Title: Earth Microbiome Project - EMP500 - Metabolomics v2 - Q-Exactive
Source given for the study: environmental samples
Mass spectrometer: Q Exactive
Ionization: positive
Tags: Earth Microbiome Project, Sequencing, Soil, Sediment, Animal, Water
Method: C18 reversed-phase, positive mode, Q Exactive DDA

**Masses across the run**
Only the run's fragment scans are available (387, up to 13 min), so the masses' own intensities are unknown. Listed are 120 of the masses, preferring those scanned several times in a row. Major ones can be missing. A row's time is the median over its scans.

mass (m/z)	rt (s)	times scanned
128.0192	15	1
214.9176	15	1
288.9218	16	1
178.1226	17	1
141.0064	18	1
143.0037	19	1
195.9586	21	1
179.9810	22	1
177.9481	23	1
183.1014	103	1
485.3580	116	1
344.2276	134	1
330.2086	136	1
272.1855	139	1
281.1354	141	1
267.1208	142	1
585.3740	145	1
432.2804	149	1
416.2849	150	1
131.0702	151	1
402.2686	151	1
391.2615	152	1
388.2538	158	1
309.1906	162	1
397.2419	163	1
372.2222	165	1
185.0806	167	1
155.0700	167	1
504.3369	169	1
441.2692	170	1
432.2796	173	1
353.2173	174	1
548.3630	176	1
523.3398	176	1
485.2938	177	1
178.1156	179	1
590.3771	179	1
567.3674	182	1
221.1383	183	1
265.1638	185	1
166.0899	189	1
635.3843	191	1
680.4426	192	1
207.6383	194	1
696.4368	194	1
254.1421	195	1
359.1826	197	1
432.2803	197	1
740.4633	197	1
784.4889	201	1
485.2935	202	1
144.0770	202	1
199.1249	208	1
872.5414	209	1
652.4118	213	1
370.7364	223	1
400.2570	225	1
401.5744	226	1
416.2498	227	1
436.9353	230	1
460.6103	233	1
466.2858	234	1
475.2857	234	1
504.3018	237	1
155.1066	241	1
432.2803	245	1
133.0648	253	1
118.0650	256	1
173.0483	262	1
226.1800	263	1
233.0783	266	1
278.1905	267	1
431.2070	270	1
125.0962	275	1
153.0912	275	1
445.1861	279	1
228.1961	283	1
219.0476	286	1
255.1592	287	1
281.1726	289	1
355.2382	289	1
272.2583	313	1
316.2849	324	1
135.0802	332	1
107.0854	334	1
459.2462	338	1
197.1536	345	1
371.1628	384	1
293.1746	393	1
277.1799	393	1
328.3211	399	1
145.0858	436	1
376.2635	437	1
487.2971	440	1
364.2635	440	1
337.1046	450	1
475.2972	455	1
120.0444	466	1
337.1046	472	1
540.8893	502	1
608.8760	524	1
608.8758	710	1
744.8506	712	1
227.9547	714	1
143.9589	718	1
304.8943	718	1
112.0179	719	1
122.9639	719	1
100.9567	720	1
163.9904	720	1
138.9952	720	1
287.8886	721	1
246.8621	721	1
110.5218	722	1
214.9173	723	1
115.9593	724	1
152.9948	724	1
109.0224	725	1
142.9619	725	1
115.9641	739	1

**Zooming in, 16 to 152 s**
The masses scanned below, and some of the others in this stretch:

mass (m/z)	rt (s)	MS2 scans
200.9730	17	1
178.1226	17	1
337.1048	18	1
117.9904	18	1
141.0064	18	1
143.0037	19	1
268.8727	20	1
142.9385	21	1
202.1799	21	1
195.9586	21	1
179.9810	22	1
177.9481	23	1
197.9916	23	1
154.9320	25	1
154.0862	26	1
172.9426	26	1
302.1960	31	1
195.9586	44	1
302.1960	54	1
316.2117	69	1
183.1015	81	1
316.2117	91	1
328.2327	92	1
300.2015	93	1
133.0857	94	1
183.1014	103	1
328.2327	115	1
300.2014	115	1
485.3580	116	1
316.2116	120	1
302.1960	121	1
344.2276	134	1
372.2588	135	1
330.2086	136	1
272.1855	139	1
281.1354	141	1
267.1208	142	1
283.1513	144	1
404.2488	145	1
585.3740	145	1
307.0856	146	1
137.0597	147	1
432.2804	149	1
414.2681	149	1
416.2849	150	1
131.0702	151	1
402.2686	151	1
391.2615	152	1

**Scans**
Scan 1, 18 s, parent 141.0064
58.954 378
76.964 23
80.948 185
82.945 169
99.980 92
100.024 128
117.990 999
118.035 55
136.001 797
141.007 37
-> Reads as magnesium adduct ion (MgC4H6N2Cl+).

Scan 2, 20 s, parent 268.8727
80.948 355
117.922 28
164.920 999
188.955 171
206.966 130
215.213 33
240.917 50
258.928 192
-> Reads as inorganic or metal-containing ion.

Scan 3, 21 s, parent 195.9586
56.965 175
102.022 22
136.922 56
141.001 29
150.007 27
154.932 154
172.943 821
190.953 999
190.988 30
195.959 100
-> Reads as inorganic or metal-containing ion.

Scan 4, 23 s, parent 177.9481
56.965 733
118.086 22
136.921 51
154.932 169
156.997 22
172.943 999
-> Reads as inorganic or metal-containing ion.

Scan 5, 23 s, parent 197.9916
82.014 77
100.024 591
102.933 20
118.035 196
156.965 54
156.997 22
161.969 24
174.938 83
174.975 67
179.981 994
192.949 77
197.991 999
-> Losses from the precursor: H2O to 179.981, SO3 to 118.035. Formula: undetermined. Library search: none.

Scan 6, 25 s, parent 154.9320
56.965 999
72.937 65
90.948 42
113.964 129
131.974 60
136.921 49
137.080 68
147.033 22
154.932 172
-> Reads as inorganic or metal-containing ion.

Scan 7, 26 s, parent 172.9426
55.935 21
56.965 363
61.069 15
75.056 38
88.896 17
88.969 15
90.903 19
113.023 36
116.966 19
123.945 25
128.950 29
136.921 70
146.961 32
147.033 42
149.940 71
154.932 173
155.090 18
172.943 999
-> Reads as inorganic or metal-containing ion.

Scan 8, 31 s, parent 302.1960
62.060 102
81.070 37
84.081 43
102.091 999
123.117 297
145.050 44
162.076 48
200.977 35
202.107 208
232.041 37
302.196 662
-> [M+H]+ of C15H27NO5; a weak lead is CC1(C)CC(OC(=O)CCC(=O)O)CC(C)(C)N1CCO or something close to it.
Assigned peaks:
- 62.060 C2H8NO+
- 84.081 C5H10N+
- 102.091 C5H12NO+
- 123.117 C9H15+
- 145.050 C6H9O4+
- 162.076 C6H12NO4+
- 202.107 C9H16NO4+
- 302.196 precursor

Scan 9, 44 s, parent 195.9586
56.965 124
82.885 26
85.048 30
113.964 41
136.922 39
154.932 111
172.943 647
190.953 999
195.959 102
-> Reads as inorganic or metal-containing ion.

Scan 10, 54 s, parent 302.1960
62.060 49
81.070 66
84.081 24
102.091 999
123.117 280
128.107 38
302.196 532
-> [M+H]+ of C15H27NO5; best candidate, uncertain: CC1(C)CC(OC(=O)CCC(=O)O)CC(C)(C)N1CCO.
Assigned peaks:
- 62.060 C2H8NO+
- 81.070 C6H9+
- 102.091 C5H12NO+
- 123.117 C9H15+
- 302.196 precursor
Chance of each structure for C15H27NO5 [M+H]+:
- CC1(C)CC(OC(=O)CCC(=O)O)CC(C)(C)N1CCO 0.65
- CC1(C)CC(O)CC(C)(C)N1CCOC(=O)CCC(=O)O 0.05
- CCON1C(C)(C)CC(OC(=O)CCC(=O)O)CC1(C)C 0.04
- CC(O)N1C(C)(C)CC(OC(=O)CCC(=O)O)CC1(C)C 0.03
- none of these 0.23

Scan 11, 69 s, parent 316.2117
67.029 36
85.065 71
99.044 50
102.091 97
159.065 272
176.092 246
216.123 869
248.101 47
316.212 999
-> [M+H]+ of C16H29NO5; best candidate, uncertain: COC(=O)CCC(=O)OCCN1C(C)(C)CC(O)CC1(C)C.
Assigned peaks:
- 85.065 C5H9O+
- 99.044 C5H7O2+
- 102.091 C5H12NO+
- 159.065 C7H11O4+
- 176.092 C7H14NO4+
- 216.123 C10H18NO4+
- 316.212 precursor
Chance of each structure for C16H29NO5 [M+H]+:
- COC(=O)CCC(=O)OCCN1C(C)(C)CC(O)CC1(C)C 0.65
- C=C(CC(=O)OC)OOCCN1C(C)(C)CC(O)CC1(C)C 0.06
- COC(=O)CCC(=O)OCCN1C(C)(C)CCC(O)C1(C)C 0.03
- none of these 0.26

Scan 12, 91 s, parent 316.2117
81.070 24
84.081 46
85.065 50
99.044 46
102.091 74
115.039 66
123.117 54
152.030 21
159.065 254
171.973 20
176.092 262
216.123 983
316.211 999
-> [M+H]+ of C16H29NO5; best candidate, uncertain: COC(=O)CCC(=O)OCCN1C(C)(C)CC(O)CC1(C)C.
Assigned peaks:
- 84.081 C5H10N+
- 85.065 C5H9O+
- 99.044 C5H7O2+
- 102.091 C5H12NO+
- 115.039 C5H7O3+
- 123.117 C9H15+
- 159.065 C7H11O4+
- 176.092 C7H14NO4+
- 216.123 C10H18NO4+
- 316.211 precursor
Chance of each structure for C16H29NO5 [M+H]+:
- COC(=O)CCC(=O)OCCN1C(C)(C)CC(O)CC1(C)C 0.66
- C=C(CC(=O)OC)OOCCN1C(C)(C)CC(O)CC1(C)C 0.06
- COC(=O)CCC(=O)OCCN1C(C)(C)CCC(O)C1(C)C 0.03
- none of these 0.25

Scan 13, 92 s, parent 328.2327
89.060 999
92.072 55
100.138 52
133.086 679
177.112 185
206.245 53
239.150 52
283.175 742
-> [M+NH4]+ of C14H30O7; best candidate, uncertain: CCOCCOCCOCCOCCOCCOCCO. Likely class: Organooxygen compounds.
Assigned peaks:
- 89.060 C4H9O2+
- 133.086 C6H13O3+
- 177.112 C8H17O4+
- 239.150 C10H23O6+
- 283.175 C12H27O7+
Chance of each structure for C14H30O7 [M+NH4]+:
- CCOCCOCCOCCOCCOCCOCCO 0.63
- none of these 0.37

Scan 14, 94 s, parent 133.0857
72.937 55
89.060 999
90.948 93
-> Likely formula C6H12O3 ([M+H]+, ion C6H13O3+).
Assigned peaks:
- 89.060 C4H9O2+
Chance of each structure:
- Paraldehyde, CC1OC(C)OC(C)O1 as [M+H]+ 0.46
- 9-Crown-3, C1COCCOCCO1 as [M+H]+ 0.12
- Triethylene glycol, OCCOCCOCCO as [M+H-H2O]+ 0.07
- none of these 0.35

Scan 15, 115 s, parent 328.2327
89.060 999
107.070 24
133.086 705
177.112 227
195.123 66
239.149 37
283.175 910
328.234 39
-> [M+NH4]+ of C14H30O7; best candidate, uncertain: CCOCCOCCOCCOCCOCCOCCO. Likely class: Organooxygen compounds.
Assigned peaks:
- 89.060 C4H9O2+
- 133.086 C6H13O3+
- 177.112 C8H17O4+
- 195.123 C8H19O5+
- 283.175 C12H27O7+
- 328.234 precursor
Chance of each structure for C14H30O7 [M+NH4]+:
- CCOCCOCCOCCOCCOCCOCCO 0.63
- none of these 0.37

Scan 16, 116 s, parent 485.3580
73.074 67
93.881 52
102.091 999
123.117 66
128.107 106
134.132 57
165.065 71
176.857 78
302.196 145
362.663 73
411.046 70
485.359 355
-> [M+H]+ of C26H48N2O6; best candidate, uncertain: CC1(C)CC(OC(=O)CCC(=O)OC2CC(C)(C)N(CCO)C(C)(C)C2)CC(C)(C)N1CCO.
Assigned peaks:
- 102.091 C5H12NO+
- 123.117 C9H15+
- 128.107 C7H14NO+
- 165.065 C8H9N2O2+
- 302.196 C15H28NO5+
- 485.359 precursor
Chance of each structure for C26H48N2O6 [M+H]+:
- CC1(C)CC(OC(=O)CCC(=O)OC2CC(C)(C)N(CCO)C(C)(C)C2)CC(C)(C)N1CCO 0.69
- CCON1C(C)(C)CC(OC(=O)CCC(=O)OC2CC(C)(C)N(OCC)C(C)(C)C2)CC1(C)C 0.04
- none of these 0.27

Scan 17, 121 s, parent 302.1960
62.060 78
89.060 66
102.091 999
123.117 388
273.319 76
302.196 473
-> [M+H]+ of C15H27NO5; a weak lead is CC1(C)CC(OC(=O)CCC(=O)O)CC(C)(C)N1CCO or something close to it.
Assigned peaks:
- 62.060 C2H8NO+
- 89.060 C4H9O2+
- 102.091 C5H12NO+
- 123.117 C9H15+
- 302.196 precursor
Chance of each structure for C15H27NO5 [M+H]+:
- CC1(C)CC(OC(=O)CCC(=O)O)CC(C)(C)N1CCO 0.41
- none of these 0.59

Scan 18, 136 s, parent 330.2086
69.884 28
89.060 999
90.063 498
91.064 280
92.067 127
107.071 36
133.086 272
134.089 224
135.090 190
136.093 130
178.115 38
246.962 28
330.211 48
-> Small ions: 133.086 C6H13O3+, 89.060 C4H9O2+. Possible markers: 133.086 (polyethylene glycol unit), 89.060 (polyethylene glycol unit). Formula: undetermined. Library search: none.

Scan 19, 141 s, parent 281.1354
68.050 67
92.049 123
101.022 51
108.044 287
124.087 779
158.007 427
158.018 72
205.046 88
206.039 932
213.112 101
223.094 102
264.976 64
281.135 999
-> Ion formula probably C13H22NaO5+. This scan alone may not settle the call.

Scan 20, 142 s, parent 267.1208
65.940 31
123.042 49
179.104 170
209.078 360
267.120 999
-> Ion formula probably C12H20NaO5+. This scan alone may not settle the call.
Assigned peaks:
- 123.042 C5H8NaO2+
- 179.104 C9H16NaO2+
- 209.078 C9H14NaO4+
- 267.120 precursor

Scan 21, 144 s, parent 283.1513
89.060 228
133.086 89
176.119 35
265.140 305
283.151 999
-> Ion formula probably C13H24NaO5+. This scan alone may not settle the call.
Assigned peaks:
- 89.060 C4H9O2+
- 133.086 C6H13O3+
- 176.119 C12H16O+•
- 265.140 C13H22NaO4+
- 283.151 precursor

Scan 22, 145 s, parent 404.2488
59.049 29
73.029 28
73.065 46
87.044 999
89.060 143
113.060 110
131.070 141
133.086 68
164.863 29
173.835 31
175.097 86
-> Ion formula probably C16H38NO10+. Another ion of the same compound would help confirm this.
Assigned peaks:
- 73.065 C4H9O+
- 87.044 C4H7O2+
- 89.060 C4H9O2+
- 113.060 C6H9O2+
- 131.070 C6H11O3+
- 133.086 C6H13O3+
- 175.097 C8H15O4+

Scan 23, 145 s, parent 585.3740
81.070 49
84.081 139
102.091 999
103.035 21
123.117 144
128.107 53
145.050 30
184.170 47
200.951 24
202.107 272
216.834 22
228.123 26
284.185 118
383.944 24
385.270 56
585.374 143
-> Ion formula probably C30H53N2O9+.
Assigned peaks:
- 81.070 C6H9+
- 84.081 C5H10N+
- 102.091 C5H12NO+
- 123.117 C9H15+
- 128.107 C7H14NO+
- 184.170 C11H22NO+
- 202.107 C9H16NO4+
- 284.185 C15H26NO4+
- 385.270 C20H37N2O5+
- 585.374 precursor
Chance of each structure for C30H52N2O9 [M+H]+:
- CC1(C)CC(OC(=O)CCC(=O)OC2CC(C)(C)N(CCOC(=O)CCC(=O)O)C(C)(C)C2)CC(C)(C)N1CCO (in silico) 0.10
- none of these 0.90

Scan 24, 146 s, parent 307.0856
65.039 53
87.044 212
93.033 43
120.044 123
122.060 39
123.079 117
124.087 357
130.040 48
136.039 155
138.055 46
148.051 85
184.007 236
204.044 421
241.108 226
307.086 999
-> Likely Cc1cc(C)nc(NS(=O)(=O)c2ccc(NC=O)cc2)n1 (C13H14N4O3S, [M+H]+).
Assigned peaks:
- 65.039 C5H5+
- 87.044 C4H7O2+
- 93.033 C6H5O+
- 120.044 C7H6NO+ (*c1ccc(NC=O)cc1)
- 122.060 C7H8NO+ (*c1ccc(NC=O)cc1)
- 123.079 C6H9N3+•
- 124.087 C6H10N3+ (*Nc1nc(C)cc(C)n1)
- 130.040 C7H4N3+
- 136.039 C7H6NO2+
- 138.055 C7H8NO2+
- 148.051 C7H6N3O+
- 184.007 C7H6NO3S+ (*S(=O)(=O)c1ccc(NC=O)cc1)
- 204.044 C6H10N3O3S+
- 241.108 C13H13N4O+
- 307.086 precursor
Chance of each structure for C13H14N4O3S [M+H]+:
- Cc1cc(C)nc(NS(=O)(=O)c2ccc(NC=O)cc2)n1 0.72
- none of these 0.28

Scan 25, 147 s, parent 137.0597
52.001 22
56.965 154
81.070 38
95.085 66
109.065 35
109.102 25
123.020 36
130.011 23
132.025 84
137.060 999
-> Ion formula probably C8H9O2+. Possibly formed in the source.

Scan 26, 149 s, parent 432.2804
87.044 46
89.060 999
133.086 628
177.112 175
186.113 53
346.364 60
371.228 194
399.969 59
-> Likely Nonaethylene glycol, OCCOCCOCCOCCOCCOCCOCCOCCOCCO (C18H38O10, [M+NH4]+).
Assigned peaks:
- 87.044 C4H7O2+
- 89.060 C4H9O2+ (*CCOCCO)
- 133.086 C6H13O3+ (*CCOCCOCCO)
- 177.112 C8H17O4+ (*CCOCCOCCOCCO)
- 186.113 C9H16NO3+
- 371.228 C16H35O9+ (*OCCOCCOCCOCCOCCOCCOCCOCCO)
Chance of each structure for C18H38O10 [M+NH4]+:
- Nonaethylene glycol, OCCOCCOCCOCCOCCOCCOCCOCCOCCO 0.86
- none of these 0.14

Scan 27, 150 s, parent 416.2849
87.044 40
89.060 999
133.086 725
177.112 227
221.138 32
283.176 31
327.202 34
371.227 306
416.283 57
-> Likely formula C18H38O9 ([M+NH4]+, ion C18H42NO9+). Likely class: Organooxygen compounds.
Assigned peaks:
- 89.060 C4H9O2+
- 133.086 C6H13O3+
- 177.112 C8H17O4+
- 371.227 C16H35O9+
- 416.283 precursor
Chance of each structure for C18H38O9 [M+NH4]+:
- 3,6,9,12,15,18,21,24-octaoxahexacosan-1-ol, CCOCCOCCOCCOCCOCCOCCOCCOCCO 0.41
- none of these 0.59

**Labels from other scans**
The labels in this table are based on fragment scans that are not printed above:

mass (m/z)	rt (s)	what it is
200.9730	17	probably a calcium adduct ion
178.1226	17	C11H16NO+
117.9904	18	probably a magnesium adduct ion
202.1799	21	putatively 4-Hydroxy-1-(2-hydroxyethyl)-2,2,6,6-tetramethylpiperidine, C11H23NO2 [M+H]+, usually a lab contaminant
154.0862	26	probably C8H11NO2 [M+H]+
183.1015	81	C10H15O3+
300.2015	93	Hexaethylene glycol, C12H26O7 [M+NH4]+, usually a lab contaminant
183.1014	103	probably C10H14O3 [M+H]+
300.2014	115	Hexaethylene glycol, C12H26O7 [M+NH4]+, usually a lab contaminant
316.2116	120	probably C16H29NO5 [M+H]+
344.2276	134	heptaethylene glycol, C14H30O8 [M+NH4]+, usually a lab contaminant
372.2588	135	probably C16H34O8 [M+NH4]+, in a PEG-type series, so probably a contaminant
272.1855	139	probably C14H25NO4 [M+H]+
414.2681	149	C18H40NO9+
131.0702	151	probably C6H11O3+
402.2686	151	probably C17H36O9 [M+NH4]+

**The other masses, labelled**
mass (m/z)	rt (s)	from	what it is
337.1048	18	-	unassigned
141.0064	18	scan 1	probably a magnesium adduct ion
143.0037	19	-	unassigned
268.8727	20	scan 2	probably an inorganic or metal-containing ion
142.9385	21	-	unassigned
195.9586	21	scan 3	probably an inorganic or metal-containing ion
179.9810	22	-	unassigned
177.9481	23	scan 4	probably an inorganic or metal-containing ion
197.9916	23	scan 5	unassigned
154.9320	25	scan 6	probably an inorganic or metal-containing ion
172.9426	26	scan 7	probably an inorganic or metal-containing ion
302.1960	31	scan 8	tentatively CC1(C)CC(OC(=O)CCC(=O)O)CC(C)(C)N1CCO or an isomer, C15H27NO5 [M+H]+, usually a lab contaminant
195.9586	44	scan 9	probably an inorganic or metal-containing ion
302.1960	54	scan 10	tentatively CC1(C)CC(OC(=O)CCC(=O)O)CC(C)(C)N1CCO, C15H27NO5 [M+H]+, usually a lab contaminant
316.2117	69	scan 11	tentatively COC(=O)CCC(=O)OCCN1C(C)(C)CC(O)CC1(C)C, C16H29NO5 [M+H]+, usually a lab contaminant
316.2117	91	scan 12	tentatively COC(=O)CCC(=O)OCCN1C(C)(C)CC(O)CC1(C)C, C16H29NO5 [M+H]+, usually a lab contaminant
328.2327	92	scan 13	tentatively CCOCCOCCOCCOCCOCCOCCO, C14H30O7 [M+NH4]+, usually a lab contaminant
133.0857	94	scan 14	probably C6H12O3 [M+H]+
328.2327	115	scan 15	tentatively CCOCCOCCOCCOCCOCCOCCO, C14H30O7 [M+NH4]+, usually a lab contaminant
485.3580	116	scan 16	tentatively CC1(C)CC(OC(=O)CCC(=O)OC2CC(C)(C)N(CCO)C(C)(C)C2)CC(C)(C)N1CCO, C26H48N2O6 [M+H]+, usually a lab contaminant
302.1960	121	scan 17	tentatively CC1(C)CC(OC(=O)CCC(=O)O)CC(C)(C)N1CCO or an isomer, C15H27NO5 [M+H]+, usually a lab contaminant
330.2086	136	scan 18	unassigned
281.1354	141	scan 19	tentatively C13H22NaO5+
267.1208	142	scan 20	tentatively C12H20NaO5+
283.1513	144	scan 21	tentatively C13H24NaO5+
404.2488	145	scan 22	tentatively C16H38NO10+
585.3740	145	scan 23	tentatively C30H53N2O9+
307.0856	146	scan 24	likely Cc1cc(C)nc(NS(=O)(=O)c2ccc(NC=O)cc2)n1, C13H14N4O3S [M+H]+
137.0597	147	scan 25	tentatively C8H9O2+
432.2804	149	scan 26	likely Nonaethylene glycol, C18H38O10 [M+NH4]+, usually a lab contaminant
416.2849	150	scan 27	probably C18H38O9 [M+NH4]+, in a PEG-type series, so probably a contaminant
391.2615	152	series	probably an ethoxylated polymer, one of a series 44.026 Da apart in neutral mass